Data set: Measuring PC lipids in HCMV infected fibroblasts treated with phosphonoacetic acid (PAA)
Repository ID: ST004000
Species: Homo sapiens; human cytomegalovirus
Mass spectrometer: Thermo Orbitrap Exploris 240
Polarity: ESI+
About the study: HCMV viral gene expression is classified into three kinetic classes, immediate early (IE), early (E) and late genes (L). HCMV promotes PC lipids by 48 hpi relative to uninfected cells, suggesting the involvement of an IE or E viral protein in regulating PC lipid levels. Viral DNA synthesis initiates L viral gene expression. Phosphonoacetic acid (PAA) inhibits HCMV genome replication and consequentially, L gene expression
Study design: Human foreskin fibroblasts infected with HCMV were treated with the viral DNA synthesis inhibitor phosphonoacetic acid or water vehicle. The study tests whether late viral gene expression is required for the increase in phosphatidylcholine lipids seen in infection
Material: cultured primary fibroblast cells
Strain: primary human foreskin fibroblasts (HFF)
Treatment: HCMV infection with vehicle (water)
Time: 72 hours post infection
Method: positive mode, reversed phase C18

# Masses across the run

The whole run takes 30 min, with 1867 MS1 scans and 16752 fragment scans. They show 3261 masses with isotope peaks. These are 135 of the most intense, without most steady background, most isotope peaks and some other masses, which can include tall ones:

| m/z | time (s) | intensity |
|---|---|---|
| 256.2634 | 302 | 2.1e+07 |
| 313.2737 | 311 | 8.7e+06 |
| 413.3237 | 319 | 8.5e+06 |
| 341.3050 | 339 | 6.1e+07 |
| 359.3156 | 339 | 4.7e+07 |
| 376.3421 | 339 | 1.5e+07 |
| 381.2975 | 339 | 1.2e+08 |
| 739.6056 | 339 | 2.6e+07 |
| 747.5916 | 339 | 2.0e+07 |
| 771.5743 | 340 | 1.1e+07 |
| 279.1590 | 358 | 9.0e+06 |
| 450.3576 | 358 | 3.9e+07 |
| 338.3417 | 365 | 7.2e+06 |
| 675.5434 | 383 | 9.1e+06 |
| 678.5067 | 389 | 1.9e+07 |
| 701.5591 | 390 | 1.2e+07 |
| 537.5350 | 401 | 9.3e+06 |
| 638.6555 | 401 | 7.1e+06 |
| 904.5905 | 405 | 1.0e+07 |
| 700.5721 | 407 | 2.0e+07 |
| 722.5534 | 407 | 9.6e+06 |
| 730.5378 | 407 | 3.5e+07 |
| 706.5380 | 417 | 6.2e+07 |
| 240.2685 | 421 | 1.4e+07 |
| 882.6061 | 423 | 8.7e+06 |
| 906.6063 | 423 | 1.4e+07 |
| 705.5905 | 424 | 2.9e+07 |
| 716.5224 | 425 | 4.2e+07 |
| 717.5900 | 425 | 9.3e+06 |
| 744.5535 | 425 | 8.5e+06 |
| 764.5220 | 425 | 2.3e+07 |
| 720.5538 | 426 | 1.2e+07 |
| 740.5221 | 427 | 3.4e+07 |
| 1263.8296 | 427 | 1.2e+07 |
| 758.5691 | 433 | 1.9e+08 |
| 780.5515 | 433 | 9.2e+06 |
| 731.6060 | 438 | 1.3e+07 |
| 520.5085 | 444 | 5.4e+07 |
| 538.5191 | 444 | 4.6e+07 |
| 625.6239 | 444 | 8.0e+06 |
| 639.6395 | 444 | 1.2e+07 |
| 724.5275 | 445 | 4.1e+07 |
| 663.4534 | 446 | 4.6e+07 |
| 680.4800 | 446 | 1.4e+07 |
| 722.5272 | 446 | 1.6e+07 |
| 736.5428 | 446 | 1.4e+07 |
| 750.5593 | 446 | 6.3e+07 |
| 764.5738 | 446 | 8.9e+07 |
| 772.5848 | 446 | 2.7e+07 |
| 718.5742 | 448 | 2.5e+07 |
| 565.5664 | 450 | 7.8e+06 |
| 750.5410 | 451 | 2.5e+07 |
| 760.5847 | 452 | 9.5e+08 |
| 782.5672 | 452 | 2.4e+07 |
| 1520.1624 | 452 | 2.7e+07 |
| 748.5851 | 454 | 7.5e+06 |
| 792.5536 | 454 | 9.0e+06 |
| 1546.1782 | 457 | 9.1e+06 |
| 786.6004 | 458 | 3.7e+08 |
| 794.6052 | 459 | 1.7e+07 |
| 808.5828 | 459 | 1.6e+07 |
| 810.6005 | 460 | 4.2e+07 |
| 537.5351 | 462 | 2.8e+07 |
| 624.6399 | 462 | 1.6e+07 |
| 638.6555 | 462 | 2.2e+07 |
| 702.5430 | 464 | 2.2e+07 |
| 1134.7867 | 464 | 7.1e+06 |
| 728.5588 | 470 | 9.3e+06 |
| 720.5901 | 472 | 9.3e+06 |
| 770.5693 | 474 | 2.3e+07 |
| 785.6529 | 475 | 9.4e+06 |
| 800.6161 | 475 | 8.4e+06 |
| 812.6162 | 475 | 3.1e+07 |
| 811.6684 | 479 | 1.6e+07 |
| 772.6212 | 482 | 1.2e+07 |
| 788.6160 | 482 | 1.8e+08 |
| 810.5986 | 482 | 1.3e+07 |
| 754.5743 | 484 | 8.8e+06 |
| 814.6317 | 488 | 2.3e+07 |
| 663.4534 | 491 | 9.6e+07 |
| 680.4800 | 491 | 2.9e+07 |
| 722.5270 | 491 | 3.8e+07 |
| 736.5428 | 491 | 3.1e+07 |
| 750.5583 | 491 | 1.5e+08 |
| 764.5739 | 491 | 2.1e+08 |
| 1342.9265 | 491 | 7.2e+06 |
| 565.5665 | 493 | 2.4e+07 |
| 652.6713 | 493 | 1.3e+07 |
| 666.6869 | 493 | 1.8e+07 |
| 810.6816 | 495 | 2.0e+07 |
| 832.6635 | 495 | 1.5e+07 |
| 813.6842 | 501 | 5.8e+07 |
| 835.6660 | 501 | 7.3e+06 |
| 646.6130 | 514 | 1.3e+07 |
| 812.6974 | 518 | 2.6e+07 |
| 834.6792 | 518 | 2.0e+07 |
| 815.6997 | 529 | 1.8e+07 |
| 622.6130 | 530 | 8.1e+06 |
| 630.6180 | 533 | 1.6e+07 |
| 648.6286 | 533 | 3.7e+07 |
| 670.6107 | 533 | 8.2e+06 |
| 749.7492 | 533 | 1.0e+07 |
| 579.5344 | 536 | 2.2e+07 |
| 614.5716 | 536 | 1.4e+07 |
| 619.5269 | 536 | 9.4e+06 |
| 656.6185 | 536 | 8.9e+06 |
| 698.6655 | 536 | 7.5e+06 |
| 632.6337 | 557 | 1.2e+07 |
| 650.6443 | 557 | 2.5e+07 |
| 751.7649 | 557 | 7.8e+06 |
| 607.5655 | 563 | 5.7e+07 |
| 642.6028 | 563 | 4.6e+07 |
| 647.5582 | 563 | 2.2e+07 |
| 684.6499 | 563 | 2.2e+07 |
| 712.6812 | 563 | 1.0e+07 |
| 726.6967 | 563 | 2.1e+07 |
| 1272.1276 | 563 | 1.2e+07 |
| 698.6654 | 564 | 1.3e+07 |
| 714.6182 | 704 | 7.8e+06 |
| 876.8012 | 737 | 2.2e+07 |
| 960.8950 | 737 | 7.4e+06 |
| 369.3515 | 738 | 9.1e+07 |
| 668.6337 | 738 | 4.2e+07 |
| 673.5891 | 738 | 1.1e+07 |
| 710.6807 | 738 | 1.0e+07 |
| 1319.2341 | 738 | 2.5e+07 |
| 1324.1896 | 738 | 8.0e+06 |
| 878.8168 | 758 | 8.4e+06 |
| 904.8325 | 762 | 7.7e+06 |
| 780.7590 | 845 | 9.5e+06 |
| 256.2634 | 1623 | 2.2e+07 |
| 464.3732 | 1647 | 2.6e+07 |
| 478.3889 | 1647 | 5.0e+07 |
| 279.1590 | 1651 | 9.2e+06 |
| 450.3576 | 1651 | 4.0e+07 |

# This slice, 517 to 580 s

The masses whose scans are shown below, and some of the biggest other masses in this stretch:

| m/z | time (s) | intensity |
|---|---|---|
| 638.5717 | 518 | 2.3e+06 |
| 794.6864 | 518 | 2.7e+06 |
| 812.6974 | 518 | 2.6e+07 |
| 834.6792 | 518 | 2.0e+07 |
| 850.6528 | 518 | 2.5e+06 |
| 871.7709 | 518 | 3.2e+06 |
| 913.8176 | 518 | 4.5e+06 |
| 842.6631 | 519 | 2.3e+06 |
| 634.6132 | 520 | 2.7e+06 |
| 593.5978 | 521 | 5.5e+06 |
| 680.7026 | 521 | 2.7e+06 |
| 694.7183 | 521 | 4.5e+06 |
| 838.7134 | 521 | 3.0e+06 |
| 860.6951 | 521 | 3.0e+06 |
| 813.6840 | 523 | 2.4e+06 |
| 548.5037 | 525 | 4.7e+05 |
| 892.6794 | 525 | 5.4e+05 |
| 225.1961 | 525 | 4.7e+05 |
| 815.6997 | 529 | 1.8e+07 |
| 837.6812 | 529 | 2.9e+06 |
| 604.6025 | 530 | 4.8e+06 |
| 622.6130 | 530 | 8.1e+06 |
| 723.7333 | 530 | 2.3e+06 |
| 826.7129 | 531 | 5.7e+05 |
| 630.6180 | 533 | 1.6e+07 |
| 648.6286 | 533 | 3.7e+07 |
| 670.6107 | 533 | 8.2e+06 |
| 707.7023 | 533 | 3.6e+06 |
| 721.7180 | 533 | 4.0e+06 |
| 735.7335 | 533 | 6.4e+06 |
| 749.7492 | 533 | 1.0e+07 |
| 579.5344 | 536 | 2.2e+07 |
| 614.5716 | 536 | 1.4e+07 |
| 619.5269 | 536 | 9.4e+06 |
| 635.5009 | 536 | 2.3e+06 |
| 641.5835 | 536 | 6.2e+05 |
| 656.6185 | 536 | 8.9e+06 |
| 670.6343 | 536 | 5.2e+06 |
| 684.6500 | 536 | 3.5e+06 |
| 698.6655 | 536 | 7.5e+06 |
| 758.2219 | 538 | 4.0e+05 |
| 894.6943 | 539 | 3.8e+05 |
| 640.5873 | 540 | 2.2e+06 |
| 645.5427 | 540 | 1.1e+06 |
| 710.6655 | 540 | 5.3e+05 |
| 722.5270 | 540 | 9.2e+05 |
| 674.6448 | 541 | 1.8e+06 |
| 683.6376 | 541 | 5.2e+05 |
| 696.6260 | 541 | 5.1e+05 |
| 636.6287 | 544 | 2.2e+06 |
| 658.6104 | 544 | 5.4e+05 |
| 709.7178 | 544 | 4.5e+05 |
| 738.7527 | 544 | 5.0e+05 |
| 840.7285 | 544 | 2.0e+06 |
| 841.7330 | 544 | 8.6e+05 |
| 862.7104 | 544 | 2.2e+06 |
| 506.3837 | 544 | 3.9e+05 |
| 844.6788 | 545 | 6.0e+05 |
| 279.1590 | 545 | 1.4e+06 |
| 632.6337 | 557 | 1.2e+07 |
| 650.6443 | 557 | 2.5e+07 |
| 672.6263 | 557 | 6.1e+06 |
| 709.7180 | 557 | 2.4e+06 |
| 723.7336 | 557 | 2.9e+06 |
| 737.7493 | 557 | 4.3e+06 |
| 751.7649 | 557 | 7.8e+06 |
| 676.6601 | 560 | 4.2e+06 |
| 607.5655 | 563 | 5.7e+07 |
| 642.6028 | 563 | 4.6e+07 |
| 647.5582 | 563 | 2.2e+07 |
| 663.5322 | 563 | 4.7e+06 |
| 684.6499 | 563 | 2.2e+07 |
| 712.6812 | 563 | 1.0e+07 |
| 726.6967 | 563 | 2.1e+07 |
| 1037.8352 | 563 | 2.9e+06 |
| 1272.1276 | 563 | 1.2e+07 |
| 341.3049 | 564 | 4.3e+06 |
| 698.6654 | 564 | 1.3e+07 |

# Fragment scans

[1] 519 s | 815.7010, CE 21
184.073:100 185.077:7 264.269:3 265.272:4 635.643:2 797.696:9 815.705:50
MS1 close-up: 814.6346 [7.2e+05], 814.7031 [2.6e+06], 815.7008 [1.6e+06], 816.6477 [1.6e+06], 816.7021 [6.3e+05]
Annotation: Lipid: SM 42:1;O2 (C47H95N2O6P, [M+H]+).
Assigned peaks:
- 184.073: C5H15NO4P+
- 815.705: C47H96N2O6P+ (precursor)

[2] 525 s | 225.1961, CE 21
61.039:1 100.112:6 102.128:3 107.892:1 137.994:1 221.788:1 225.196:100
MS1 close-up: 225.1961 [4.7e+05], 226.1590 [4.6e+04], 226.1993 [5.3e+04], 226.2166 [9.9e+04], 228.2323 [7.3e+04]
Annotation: [M+H]+ of C13H24N2O; best candidate, uncertain: Dicyclohexylurea, O=C(NC1CCCCC1)NC1CCCCC1. Estimated probability 0.61.
Ranked candidates for C13H24N2O [M+H]+:
- 0.61 Dicyclohexylurea, O=C(NC1CCCCC1)NC1CCCCC1
- 0.39 not listed
Assigned peaks:
- 100.112: C6H14N+
- 102.128: C6H16N+
- 225.196: C13H25N2O+ (precursor)

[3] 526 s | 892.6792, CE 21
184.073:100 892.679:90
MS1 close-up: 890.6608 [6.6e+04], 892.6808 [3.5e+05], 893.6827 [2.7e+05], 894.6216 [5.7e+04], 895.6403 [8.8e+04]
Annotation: Ion C52H95NO8P+, likely [M+H]+ of C52H94NO8P; structure open. Estimated probability 0.81.
Assigned peaks:
- 184.073: C5H15NO4P+
- 892.679: C52H95NO8P+ (precursor)

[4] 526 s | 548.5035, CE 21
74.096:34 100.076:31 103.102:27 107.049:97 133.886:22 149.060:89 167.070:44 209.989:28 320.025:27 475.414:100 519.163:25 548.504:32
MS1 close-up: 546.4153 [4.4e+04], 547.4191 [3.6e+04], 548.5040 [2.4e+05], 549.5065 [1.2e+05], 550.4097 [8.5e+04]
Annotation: Tentative composition C35H66NO3+. Estimated probability 0.51.
Ranked candidates for C35H62O3 [M+NH4]+:
- 0.28 Irganox 1076, CCCCCCCCCCCCCCCCCCOC(=O)CCc1cc(C(C)(C)C)c(O)c(C(C)(C)C)c1
- 0.05 hexacosyl 3-(4-hydroxyphenyl)propanoate, CCCCCCCCCCCCCCCCCCCCCCCCCCOC(=O)CCc1ccc(O)cc1
- 0.67 not listed
Assigned peaks:
- 74.096: C4H12N+
- 100.076: C5H10NO+
- 107.049: C7H7O+
- 149.060: C9H9O2+
- 167.070: C9H11O3+
- 475.414: C31H55O3+ loss of C4H11N
- 548.504: C35H66NO3+ (precursor)

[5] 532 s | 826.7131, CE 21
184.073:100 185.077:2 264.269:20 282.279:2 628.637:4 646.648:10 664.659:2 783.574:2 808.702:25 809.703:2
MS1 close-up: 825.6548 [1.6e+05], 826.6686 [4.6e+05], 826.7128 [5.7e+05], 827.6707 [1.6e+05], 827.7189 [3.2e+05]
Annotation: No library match. Formula: undetermined. Losses from the precursor: H2O to 808.702, C6H12O6 to 646.648.

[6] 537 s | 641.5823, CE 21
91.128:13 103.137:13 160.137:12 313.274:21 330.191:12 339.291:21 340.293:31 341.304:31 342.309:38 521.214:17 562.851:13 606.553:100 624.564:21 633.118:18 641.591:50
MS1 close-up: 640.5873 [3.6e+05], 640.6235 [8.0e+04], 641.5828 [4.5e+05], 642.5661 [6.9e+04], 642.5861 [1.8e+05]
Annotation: Tentative composition C41H78NaO3+. This ion alone may not settle the call.

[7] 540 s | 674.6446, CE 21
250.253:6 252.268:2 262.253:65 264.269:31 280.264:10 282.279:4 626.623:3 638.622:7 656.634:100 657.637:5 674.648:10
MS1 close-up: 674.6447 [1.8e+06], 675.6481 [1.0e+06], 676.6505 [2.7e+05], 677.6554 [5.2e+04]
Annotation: Lipid: Cer 44:3;O2 (C44H83NO3, [M+H]+). Sum composition; the individual chains are not resolved.
Assigned peaks:
- 250.253: C17H32N+
- 262.253: C18H32N+
- 264.269: C18H34N+
- 280.264: C18H34NO+
- 638.622: C44H80NO+ loss of 2 H2O
- 656.634: C44H82NO2+ loss of H2O
- 674.648: C44H84NO3+ (precursor)

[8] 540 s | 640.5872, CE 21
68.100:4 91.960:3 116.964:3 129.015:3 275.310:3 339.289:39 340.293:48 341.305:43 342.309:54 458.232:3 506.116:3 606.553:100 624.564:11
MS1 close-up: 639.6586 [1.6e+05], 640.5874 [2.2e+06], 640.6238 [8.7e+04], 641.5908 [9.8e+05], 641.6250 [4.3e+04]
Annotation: The ion is C39H78NO5+.

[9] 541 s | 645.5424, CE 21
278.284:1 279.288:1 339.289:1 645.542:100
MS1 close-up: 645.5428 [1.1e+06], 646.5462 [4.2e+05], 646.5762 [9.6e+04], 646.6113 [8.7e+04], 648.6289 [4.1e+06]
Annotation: The ion is C39H74NaO5+. This ion alone may not settle the call.

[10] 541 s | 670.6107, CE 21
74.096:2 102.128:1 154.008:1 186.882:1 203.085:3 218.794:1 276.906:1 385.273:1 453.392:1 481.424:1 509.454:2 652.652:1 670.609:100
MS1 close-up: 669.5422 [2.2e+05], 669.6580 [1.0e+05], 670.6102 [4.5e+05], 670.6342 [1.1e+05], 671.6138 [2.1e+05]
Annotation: The ion is C42H81NNaO3+. This ion alone may not settle the call.

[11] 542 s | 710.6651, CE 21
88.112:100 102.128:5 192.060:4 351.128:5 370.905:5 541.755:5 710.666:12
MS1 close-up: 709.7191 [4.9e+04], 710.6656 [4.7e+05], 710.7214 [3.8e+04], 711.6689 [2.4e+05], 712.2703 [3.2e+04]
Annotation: Tentative composition C44H88NO5+. Estimated probability 0.73.
Assigned peaks:
- 88.112: C5H14N+
- 102.128: C6H16N+
- 710.666: C44H88NO5+ (precursor)

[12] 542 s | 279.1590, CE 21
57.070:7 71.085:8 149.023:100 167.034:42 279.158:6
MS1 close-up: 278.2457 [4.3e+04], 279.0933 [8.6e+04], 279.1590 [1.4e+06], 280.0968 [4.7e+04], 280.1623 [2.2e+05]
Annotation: [M+H]+ of C16H22O4; best candidate, uncertain: MEHP, CCCCC(CC)COC(=O)c1ccccc1C(=O)O. Estimated probability 0.67. Likely class: Benzene and substituted derivatives.
Ranked candidates for C16H22O4 [M+H]+:
- 0.67 MEHP, CCCCC(CC)COC(=O)c1ccccc1C(=O)O
- 0.04 Octyl hydrogen phthalate, CCCCCCCCOC(=O)c1ccccc1C(=O)O
- 0.29 not listed
Assigned peaks:
- 57.070: C4H9+
- 71.085: C5H11+
- 149.023: C8H5O3+
- 167.034: C8H7O4+
- 279.158: C16H23O4+ (precursor)

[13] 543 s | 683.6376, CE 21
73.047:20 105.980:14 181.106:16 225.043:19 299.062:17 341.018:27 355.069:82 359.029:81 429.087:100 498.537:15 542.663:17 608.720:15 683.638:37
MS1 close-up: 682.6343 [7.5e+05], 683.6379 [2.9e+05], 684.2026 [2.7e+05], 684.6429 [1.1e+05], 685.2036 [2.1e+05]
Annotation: Likely siloxane background ion. Estimated probability 0.95.

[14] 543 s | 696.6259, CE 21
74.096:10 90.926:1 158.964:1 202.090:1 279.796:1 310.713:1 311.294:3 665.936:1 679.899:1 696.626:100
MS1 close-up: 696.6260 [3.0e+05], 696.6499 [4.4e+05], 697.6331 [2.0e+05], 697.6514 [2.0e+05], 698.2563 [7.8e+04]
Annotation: Comes out with scan 7, and together they fit one molecule, C44H83NO3, as [M+H]+ there and [M+Na]+ here. Tentatively the lipid Cer 44:3;O2 (C44H83NO3, [M+Na]+). This ion alone may not settle the call. Estimated probability 0.51. The spectrum may be mixed.
Assigned peaks:
- 74.096: C4H12N+
- 311.294: C20H39O2+
- 696.626: C44H83NNaO3+ (precursor)

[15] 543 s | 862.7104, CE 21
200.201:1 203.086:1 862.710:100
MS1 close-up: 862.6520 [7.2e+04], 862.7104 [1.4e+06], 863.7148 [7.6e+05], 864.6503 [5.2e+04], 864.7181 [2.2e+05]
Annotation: [M+Na]+ of HexCer 44:1;O2, C50H97NO8. This ion alone may not settle the call. Estimated probability 0.91.
Assigned peaks:
- 200.201: C12H26NO+
- 203.086: C16H11+
- 862.710: C50H97NNaO8+ (precursor)

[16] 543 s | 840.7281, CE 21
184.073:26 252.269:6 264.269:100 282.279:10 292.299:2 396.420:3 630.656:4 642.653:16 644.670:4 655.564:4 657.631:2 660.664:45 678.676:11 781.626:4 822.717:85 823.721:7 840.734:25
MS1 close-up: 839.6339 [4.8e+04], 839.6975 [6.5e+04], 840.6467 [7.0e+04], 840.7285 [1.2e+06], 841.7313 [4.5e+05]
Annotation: Appears at about the same time as scan 15, and together they fit one molecule, C50H97NO8, as [M+Na]+ there and [M+H]+ here. Level 3: HexCer 18:1;O2/26:0 | C50H97NO8 | [M+H]+. Double-bond positions are not determined.
Assigned peaks:
- 252.269: C17H34N+
- 264.269: C18H34N+
- 282.279: C18H36NO+
- 630.656: C43H84NO+
- 642.653: C44H84NO+
- 660.664: C44H86NO2+
- 678.676: C44H88NO3+
- 822.717: C50H96NO7+ loss of H2O
- 840.734: C50H98NO8+ (precursor)

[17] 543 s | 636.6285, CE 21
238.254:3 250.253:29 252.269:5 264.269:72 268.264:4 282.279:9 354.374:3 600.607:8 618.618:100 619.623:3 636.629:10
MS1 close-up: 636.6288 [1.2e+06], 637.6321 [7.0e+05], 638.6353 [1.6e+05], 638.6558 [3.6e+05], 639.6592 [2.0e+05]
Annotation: Cer 41:1;O2, C41H81NO3, [M+H]+; ceramide by its class-specific fragments. Only the total of carbons and double bonds is known.
Assigned peaks:
- 250.253: C17H32N+
- 252.269: C17H34N+
- 264.269: C18H34N+
- 268.264: C17H34NO+
- 282.279: C18H36NO+
- 600.607: C41H78NO+ loss of 2 H2O
- 618.618: C41H80NO2+ loss of H2O
- 636.629: C41H82NO3+ (precursor)

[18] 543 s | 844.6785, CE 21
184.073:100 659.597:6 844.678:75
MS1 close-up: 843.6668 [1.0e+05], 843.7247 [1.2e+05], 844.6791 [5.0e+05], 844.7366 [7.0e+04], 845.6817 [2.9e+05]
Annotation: Ion C48H95NO8P+, likely [M+H]+ of C48H94NO8P; structure open. Estimated probability 0.88. Likely class: Glycerophospholipids.
Assigned peaks:
- 184.073: C5H15NO4P+
- 659.597: C43H79O4+
- 844.678: C48H95NO8P+ (precursor)

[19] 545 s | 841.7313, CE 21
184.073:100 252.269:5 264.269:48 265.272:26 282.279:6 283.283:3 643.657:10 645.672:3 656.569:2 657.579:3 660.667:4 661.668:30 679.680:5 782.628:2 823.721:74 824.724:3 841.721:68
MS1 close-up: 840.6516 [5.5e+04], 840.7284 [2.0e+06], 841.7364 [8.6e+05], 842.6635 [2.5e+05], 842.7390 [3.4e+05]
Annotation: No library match. Formula: undetermined. Losses from the precursor: H2O to 823.721, C6H12O6 to 661.668.

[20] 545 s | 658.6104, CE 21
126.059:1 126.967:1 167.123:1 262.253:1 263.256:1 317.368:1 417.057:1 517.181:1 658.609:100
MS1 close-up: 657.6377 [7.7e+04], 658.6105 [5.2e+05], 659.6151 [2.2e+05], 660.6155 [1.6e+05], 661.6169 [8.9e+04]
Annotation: Comes out with scan 17, and the two masses fit one molecule, C41H81NO3, as [M+H]+ there and [M+Na]+ here. So this ion is probably C41H81NNaO3+.

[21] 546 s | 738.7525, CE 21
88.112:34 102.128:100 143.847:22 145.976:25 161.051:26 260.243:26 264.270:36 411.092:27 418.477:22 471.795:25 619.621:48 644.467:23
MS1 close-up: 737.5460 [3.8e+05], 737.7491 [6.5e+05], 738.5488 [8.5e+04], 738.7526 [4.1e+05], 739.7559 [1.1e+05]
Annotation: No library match. Formula: undetermined.

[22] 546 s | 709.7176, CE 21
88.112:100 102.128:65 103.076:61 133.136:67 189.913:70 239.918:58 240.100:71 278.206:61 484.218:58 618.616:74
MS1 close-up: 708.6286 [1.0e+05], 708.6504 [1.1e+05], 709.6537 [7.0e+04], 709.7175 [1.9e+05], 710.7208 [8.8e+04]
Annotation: Tentative composition C45H93N2O3+. This scan alone may not settle the call. Much of the strong signal is not assigned to this ion.

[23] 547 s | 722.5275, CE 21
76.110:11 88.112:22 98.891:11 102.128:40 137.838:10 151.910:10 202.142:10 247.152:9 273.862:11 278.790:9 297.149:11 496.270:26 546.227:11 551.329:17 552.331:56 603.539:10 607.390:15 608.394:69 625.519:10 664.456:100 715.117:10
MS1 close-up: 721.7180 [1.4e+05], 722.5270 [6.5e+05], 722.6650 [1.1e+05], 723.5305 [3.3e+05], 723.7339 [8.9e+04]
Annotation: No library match. Formula: undetermined.

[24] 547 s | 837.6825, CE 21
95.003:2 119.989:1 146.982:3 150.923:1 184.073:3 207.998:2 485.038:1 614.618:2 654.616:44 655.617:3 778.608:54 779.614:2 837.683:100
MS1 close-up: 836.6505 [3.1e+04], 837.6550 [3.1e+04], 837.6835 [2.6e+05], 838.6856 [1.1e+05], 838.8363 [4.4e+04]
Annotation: This mass peaks at the same time as that of scan 1, and the two masses fit one molecule, C47H95N2O6P, as [M+H]+ there and [M+Na]+ here. Likely the lipid SM 42:1;O2 (C47H95N2O6P, [M+Na]+). Estimated probability 0.79.
Assigned peaks:
- 146.982: C2H5NaO4P+
- 654.616: C42H81NNaO2+
- 778.608: C44H86NNaO6P+ loss of C3H9N
- 837.683: C47H95N2NaO6P+ (precursor)

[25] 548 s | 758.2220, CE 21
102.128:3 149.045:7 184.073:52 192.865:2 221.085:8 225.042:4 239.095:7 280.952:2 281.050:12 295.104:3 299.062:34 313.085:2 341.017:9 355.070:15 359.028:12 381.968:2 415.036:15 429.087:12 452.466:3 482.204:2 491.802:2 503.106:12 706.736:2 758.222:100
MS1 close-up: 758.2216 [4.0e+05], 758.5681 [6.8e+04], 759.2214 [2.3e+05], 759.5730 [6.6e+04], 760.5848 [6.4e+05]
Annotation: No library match. Formula: undetermined.

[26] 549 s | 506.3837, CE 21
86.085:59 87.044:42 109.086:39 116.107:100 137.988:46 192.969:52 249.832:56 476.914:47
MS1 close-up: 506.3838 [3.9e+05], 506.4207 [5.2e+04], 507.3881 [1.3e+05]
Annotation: Tentative composition C30H52NO5+. Much of the strong signal is not assigned to this ion.

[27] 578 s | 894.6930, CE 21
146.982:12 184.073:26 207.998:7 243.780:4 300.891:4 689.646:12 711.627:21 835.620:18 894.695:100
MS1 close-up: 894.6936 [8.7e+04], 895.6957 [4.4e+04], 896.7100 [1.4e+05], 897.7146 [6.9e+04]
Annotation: Tentative composition C50H98NNaO8P+. This ion alone may not settle the call. Estimated probability 0.80.
Assigned peaks:
- 146.982: C2H5NaO4P+
- 207.998: C3H8NNaO6P+
- 689.646: C48H83NO+•
- 835.620: C47H89NaO8P+ loss of C3H9N
- 894.695: C50H98NNaO8P+ (precursor)

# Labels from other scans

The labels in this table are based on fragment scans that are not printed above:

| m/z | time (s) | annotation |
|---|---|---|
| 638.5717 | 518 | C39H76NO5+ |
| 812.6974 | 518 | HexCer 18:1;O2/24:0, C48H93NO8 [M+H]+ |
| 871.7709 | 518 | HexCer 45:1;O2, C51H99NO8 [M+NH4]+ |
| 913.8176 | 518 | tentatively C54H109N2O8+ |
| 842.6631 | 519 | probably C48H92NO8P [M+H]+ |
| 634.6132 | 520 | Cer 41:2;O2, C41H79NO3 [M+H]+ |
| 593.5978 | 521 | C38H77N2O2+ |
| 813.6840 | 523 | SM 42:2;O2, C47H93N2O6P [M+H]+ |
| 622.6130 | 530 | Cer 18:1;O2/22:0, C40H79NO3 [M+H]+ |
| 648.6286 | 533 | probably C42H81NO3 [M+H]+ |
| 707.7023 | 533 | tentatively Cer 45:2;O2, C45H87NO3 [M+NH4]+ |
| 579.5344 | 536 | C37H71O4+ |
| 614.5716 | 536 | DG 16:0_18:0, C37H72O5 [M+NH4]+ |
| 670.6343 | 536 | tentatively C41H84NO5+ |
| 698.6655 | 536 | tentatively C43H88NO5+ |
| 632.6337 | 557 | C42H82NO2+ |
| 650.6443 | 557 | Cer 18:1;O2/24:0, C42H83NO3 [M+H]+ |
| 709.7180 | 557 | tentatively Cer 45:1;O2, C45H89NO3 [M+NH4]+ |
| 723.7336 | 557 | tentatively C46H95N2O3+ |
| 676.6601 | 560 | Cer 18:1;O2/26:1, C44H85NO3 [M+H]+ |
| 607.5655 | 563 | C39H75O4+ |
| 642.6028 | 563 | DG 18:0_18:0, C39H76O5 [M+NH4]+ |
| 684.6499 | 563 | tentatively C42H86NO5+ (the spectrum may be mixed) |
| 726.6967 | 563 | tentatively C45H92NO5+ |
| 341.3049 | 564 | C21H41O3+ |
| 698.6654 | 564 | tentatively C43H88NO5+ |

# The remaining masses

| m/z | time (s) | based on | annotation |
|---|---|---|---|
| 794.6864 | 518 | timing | probably [M+H-H2O]+ of the molecule that gives 812.6974 (HexCer 18:1;O2/24:0) |
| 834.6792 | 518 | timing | probably [M+Na]+ of the molecule that gives 812.6974 (HexCer 18:1;O2/24:0) |
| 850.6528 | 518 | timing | probably [M+K]+ of the molecule that gives 812.6974 (HexCer 18:1;O2/24:0) |
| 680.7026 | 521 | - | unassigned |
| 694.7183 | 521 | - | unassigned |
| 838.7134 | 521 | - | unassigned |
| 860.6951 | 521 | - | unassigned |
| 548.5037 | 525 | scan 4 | tentatively C35H66NO3+ |
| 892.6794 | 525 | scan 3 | probably C52H94NO8P [M+H]+ |
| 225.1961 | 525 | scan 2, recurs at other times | tentatively Dicyclohexylurea, C13H24N2O [M+H]+, usually a lab contaminant (perhaps background, or a peak's tail) |
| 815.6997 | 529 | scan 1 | SM 42:1;O2, C47H95N2O6P [M+H]+ |
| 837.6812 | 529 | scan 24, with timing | probably [M+Na]+ of the molecule that gives 815.6997 (SM 42:1;O2) |
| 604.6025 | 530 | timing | probably [M+H-H2O]+ of the molecule that gives 622.6130 (Cer 18:1;O2/22:0) |
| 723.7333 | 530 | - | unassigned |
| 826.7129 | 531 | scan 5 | unassigned |
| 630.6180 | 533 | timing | probably [M+H-H2O]+ of the molecule that gives 648.6286 (C42H81NO3) |
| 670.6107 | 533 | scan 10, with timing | probably [M+Na]+ of the molecule that gives 648.6286 (C42H81NO3) |
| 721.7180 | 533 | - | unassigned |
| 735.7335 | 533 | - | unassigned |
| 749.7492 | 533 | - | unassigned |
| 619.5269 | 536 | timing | probably [M+Na]+ of the molecule that gives 614.5716 (DG 16:0_18:0) |
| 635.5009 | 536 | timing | probably [M+K]+ of the molecule that gives 614.5716 (DG 16:0_18:0) |
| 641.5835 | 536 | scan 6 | tentatively C41H78NaO3+ |
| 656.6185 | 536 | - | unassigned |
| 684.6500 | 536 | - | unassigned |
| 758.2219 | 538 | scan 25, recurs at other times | unassigned (perhaps background, or a peak's tail) |
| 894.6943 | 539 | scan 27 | tentatively C50H98NNaO8P+ |
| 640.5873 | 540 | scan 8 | probably C39H78NO5+ |
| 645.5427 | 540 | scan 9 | probably C39H74NaO5+ |
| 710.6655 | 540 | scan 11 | tentatively C44H88NO5+ |
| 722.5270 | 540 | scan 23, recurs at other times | unassigned (perhaps background, or a peak's tail) |
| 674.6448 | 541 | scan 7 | Cer 44:3;O2, C44H83NO3 [M+H]+ |
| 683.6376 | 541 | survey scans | probably an isotope peak of 682.6343 |
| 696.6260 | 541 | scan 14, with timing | probably [M+Na]+ of the molecule that gives 674.6448 (Cer 44:3;O2) |
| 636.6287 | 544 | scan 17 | Cer 41:1;O2, C41H81NO3 [M+H]+ |
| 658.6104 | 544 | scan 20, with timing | probably [M+Na]+ of the molecule that gives 636.6287 (Cer 41:1;O2) |
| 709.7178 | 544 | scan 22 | tentatively C45H93N2O3+ (the spectrum may be mixed) |
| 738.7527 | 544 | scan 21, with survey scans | probably an isotope peak of 737.7491 |
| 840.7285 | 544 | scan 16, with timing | probably [M+H]+ of the molecule that gives 862.7104 (likely HexCer 44:1;O2) |
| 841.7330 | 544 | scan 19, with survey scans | probably an isotope peak of 840.7285 |
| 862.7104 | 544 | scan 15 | likely HexCer 44:1;O2, C50H97NO8 [M+Na]+ |
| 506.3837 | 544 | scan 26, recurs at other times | tentatively C30H52NO5+ (the spectrum may be mixed) (perhaps background, or a peak's tail) |
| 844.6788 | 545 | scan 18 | probably C48H94NO8P [M+H]+ |
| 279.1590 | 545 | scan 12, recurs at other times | tentatively MEHP, C16H22O4 [M+H]+, usually a lab contaminant (perhaps background, or a peak's tail) |
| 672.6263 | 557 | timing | probably [M+Na]+ of the molecule that gives 650.6443 (Cer 18:1;O2/24:0) |
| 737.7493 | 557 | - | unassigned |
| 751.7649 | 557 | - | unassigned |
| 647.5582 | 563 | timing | probably [M+Na]+ of the molecule that gives 642.6028 (DG 18:0_18:0) |
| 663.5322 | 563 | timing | probably [M+K]+ of the molecule that gives 642.6028 (DG 18:0_18:0) |
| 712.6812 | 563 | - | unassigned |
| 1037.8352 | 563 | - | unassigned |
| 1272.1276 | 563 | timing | probably [2M+Na]+ of the molecule that gives 642.6028 (DG 18:0_18:0) |

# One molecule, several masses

- At 518 s, 4 masses probably come from one molecule, HexCer 18:1;O2/24:0 (C48H93NO8): 812.6974 [M+H]+, 834.6792 [M+Na]+, 850.6528 [M+K]+ and 794.6864 [M+H-H2O]+.
- At 529 s, 2 masses probably come from one molecule, SM 42:1;O2 (C47H95N2O6P): 815.6997 [M+H]+ and 837.6812 [M+Na]+.
- At 530 s, 2 masses probably come from one molecule, Cer 18:1;O2/22:0 (C40H79NO3): 622.6130 [M+H]+ and 604.6025 [M+H-H2O]+.
- At 533 s, 3 masses probably come from one molecule, C42H81NO3: 648.6286 [M+H]+, 670.6107 [M+Na]+ and 630.6180 [M+H-H2O]+.
- At 536 s, 3 masses probably come from one molecule, DG 16:0_18:0 (C37H72O5): 614.5716 [M+NH4]+, 619.5269 [M+Na]+ and 635.5009 [M+K]+.
- At 541 s, 2 masses probably come from one molecule, Cer 44:3;O2 (C44H83NO3): 674.6448 [M+H]+ and 696.6260 [M+Na]+.
- At 544 s, 2 masses probably come from one molecule, likely HexCer 44:1;O2 (C50H97NO8): 862.7104 [M+Na]+ and 840.7285 [M+H]+.
- At 544 s, 2 masses probably come from one molecule, Cer 41:1;O2 (C41H81NO3): 636.6287 [M+H]+ and 658.6104 [M+Na]+.
- At 557 s, 2 masses probably come from one molecule, Cer 18:1;O2/24:0 (C42H83NO3): 650.6443 [M+H]+ and 672.6263 [M+Na]+.
- At 563 s, 4 masses probably come from one molecule, DG 18:0_18:0 (C39H76O5): 642.6028 [M+NH4]+, 647.5582 [M+Na]+, 663.5322 [M+K]+ and 1272.1276 [2M+Na]+.